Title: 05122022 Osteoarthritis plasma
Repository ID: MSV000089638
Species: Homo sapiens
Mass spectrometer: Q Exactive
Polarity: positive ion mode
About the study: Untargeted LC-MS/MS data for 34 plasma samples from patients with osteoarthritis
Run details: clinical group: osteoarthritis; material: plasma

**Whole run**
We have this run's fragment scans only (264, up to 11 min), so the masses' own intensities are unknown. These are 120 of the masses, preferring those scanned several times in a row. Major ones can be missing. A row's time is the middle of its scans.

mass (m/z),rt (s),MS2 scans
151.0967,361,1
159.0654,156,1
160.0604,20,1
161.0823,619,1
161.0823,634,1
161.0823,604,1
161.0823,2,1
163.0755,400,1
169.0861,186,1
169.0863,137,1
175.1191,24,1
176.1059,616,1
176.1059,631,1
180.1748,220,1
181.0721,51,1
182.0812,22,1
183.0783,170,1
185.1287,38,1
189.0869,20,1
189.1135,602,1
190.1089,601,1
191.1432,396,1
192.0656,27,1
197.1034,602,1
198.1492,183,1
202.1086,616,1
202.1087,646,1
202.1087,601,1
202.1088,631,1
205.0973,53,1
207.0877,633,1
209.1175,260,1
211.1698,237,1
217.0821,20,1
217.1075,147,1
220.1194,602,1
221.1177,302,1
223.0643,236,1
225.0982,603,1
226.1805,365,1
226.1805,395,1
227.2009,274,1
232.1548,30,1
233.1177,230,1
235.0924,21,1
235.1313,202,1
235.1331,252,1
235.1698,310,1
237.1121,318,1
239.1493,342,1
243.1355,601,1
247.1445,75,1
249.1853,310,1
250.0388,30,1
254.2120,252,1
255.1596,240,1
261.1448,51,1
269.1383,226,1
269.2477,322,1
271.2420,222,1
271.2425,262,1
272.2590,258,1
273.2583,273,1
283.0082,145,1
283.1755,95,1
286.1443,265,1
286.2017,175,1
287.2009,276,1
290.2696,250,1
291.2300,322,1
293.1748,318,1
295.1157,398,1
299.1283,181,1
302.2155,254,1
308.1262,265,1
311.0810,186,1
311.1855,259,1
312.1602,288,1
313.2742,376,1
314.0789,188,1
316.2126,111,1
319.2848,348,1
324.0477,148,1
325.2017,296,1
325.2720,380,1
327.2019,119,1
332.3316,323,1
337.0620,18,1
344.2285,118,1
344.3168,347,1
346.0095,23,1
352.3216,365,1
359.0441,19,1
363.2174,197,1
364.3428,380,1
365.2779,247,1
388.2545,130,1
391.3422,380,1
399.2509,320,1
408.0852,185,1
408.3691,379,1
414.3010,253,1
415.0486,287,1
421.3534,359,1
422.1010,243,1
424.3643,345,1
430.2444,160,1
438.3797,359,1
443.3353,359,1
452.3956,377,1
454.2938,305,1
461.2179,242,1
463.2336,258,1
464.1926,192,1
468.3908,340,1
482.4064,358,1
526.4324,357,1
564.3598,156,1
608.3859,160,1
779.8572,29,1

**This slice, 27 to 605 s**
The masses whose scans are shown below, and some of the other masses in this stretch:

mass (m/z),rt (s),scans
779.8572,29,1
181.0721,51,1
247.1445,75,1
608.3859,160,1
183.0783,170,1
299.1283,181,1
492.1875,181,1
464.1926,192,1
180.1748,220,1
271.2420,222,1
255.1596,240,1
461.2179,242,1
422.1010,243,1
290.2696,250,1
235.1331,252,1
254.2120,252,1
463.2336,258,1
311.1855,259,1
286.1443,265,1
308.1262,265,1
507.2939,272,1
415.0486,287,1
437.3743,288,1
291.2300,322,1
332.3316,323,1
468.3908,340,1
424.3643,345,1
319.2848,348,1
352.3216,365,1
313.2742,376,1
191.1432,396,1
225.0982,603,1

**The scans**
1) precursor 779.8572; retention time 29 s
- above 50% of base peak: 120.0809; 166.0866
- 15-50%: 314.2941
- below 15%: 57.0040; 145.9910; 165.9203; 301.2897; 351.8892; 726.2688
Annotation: Small ions: 166.0866 C9H12NO2+, 120.0809 C8H10N+.

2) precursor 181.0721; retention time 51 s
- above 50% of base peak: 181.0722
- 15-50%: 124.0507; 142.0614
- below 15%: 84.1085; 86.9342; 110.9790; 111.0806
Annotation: [M+H]+ of C7H8N4O2; best candidate, uncertain: Theophylline, Cn1c(=O)c2[nH]cnc2n(C)c1=O. (p = 0.55).
Structure candidates for C7H8N4O2 [M+H]+, most likely first: Theophylline, Cn1c(=O)c2[nH]cnc2n(C)c1=O, p=55%; Paraxanthine, Cn1c(O)nc2ncn(C)c2c1=O, p=12%; Cn1c2ncnc-2c(O)n(C)c1=O, p=8%; none of these, p=25%
Annotated peaks: 181.0722 = precursor; 142.0614 = C5H8N3O2+; 124.0507 = C5H6N3O+

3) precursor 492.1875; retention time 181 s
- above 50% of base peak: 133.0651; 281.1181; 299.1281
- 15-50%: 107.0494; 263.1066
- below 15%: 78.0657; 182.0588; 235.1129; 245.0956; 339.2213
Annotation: Tentatively Enterolactone 3''-glucuronide, O=C1OCC(Cc2cccc(OC3OC(C(=O)O)C(O)C(O)C3O)c2)C1Cc1cccc(O)c1 or a related isomer (C24H26O10, [M+NH4]+). (p = 0.52). Class: Lignan glycosides.
Structure candidates for C24H26O10 [M+NH4]+, most likely first: Enterolactone 3''-glucuronide, O=C1OCC(Cc2cccc(OC3OC(C(=O)O)C(O)C(O)C3O)c2)C1Cc1cccc(O)c1, p=26%; Enterolactone 3'-glucuronide, O=C1OCC(Cc2cccc(O)c2)C1Cc1cccc(OC2OC(C(=O)O)C(O)C(O)C2O)c1, p=24%; none of these, p=50%
Annotated peaks: 299.1281 = C18H19O4+; 281.1181 = C18H17O3+; 263.1066 = C18H15O2+; 245.0956 = C18H13O+; 235.1129 = C17H15O+; 133.0651 = C9H9O+; 107.0494 = C7H7O+

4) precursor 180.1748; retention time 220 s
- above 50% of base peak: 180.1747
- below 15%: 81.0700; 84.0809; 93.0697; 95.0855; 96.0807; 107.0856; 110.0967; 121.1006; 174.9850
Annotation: Composition C12H22N+; not identified further. Possibly formed in the source. (p = 1.00).
Annotated peaks: 180.1747 = precursor; 121.1006 = C9H13+; 110.0967 = C7H12N+; 107.0856 = C8H11+; 96.0807 = C6H10N+; 95.0855 = C7H11+; 93.0697 = C7H9+; 84.0809 = C5H10N+; 81.0700 = C6H9+

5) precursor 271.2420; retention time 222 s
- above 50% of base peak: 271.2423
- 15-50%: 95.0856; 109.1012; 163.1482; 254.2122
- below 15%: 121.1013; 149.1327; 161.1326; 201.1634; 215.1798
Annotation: Composition C20H31+; not identified further. (p = 1.00).
Annotated peaks: 271.2423 = precursor; 215.1798 = C16H23+; 201.1634 = C15H21+; 163.1482 = C12H19+; 161.1326 = C12H17+; 149.1327 = C11H17+; 121.1013 = C9H13+; 109.1012 = C8H13+; 95.0856 = C7H11+

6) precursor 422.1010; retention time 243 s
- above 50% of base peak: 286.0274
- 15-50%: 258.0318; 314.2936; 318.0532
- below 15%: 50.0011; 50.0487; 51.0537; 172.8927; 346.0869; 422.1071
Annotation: Ranked ion formulas (unconfirmed): C20H21ClNO7+ 0.29.

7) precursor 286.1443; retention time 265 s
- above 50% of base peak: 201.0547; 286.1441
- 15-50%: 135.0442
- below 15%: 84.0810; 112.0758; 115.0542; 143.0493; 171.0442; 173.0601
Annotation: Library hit: Piperine; C17H19NO3; [M+H]+; C(C=Cc1ccc2c(c1)OCO2)=CC(=O)N1CCCCC1. Belongs to Alkaloids and derivatives.
Annotated peaks: 286.1441 = precursor; 201.0547 = C12H9O3+; 173.0601 = C11H9O2+; 171.0442 = C11H7O2+; 143.0493 = C10H7O+; 135.0442 = C8H7O2+; 115.0542 = C9H7+; 112.0758 = C6H10NO+; 84.0810 = C5H10N+ tetrahydropyridinium (piperidine type)

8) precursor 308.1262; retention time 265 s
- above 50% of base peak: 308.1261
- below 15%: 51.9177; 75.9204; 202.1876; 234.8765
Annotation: Comes out with scan 7, and together they fit one molecule, C17H19NO3, as [M+H]+ there and [M+Na]+ here. The ion is then C17H19NNaO3+.

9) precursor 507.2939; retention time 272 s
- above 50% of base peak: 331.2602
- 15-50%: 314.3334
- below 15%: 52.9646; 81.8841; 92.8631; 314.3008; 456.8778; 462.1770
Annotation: Best ion formula, uncertain: C26H44NaO8+. (p = 0.66).
Annotated peaks: 331.2602 = C20H36NaO2+

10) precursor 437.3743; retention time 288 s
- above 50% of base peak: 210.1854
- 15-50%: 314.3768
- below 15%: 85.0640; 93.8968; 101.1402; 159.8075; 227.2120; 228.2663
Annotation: Best ion formula, uncertain: C26H49N2O3+. (p = 0.72).
Annotated peaks: 227.2120 = C13H27N2O+; 210.1854 = C13H24NO+; 85.0640 = C5H9O+

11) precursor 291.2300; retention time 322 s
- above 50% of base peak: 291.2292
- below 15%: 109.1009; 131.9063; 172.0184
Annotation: Composition C17H32NaO2+; not identified further. Another ion of the same compound would help confirm this.

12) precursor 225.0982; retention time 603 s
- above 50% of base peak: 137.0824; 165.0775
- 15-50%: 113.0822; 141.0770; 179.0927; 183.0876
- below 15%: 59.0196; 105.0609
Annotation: Likely formula C9H12N4O3 ([M+H]+, ion C9H13N4O3+). (p = 0.87).
Annotated peaks: 183.0876 = C7H11N4O2+; 179.0927 = C8H11N4O+; 165.0775 = C7H9N4O+; 141.0770 = C5H9N4O+; 137.0824 = C6H9N4+; 113.0822 = C4H9N4+

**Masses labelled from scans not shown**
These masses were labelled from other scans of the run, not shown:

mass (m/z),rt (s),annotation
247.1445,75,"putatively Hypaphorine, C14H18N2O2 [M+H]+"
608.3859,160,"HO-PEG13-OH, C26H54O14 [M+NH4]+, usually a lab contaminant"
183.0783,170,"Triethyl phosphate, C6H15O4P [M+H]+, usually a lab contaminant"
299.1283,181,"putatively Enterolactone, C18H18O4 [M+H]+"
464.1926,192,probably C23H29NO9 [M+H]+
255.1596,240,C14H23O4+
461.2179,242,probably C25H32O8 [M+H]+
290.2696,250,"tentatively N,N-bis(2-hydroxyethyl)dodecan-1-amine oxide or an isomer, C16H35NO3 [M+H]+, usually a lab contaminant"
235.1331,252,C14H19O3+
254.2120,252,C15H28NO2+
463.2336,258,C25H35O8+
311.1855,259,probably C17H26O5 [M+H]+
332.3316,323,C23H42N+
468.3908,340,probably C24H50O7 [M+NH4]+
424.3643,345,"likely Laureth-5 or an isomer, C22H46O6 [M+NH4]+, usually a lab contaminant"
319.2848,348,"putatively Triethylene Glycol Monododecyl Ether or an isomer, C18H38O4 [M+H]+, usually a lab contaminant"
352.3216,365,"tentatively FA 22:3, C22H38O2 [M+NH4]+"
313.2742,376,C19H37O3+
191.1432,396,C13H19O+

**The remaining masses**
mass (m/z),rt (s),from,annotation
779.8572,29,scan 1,unassigned
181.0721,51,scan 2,"tentatively Theophylline, C7H8N4O2 [M+H]+"
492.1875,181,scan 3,"tentatively Enterolactone 3''-glucuronide or an isomer, C24H26O10 [M+NH4]+"
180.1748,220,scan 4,C12H22N+
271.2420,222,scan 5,C20H31+
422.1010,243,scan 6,unassigned
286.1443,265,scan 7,"putatively Piperine, C17H19NO3 [M+H]+"
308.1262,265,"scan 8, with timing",probably [M+Na]+ of the molecule that gives 286.1443 (putatively Piperine)
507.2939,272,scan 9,tentatively C26H44NaO8+
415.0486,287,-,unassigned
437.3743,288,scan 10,tentatively C26H49N2O3+
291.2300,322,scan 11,probably C17H32NaO2+
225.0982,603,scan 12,probably C9H12N4O3 [M+H]+

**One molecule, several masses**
- At 265 s, 2 masses probably come from one molecule, putatively Piperine (C17H19NO3): 286.1443 [M+H]+ and 308.1262 [M+Na]+.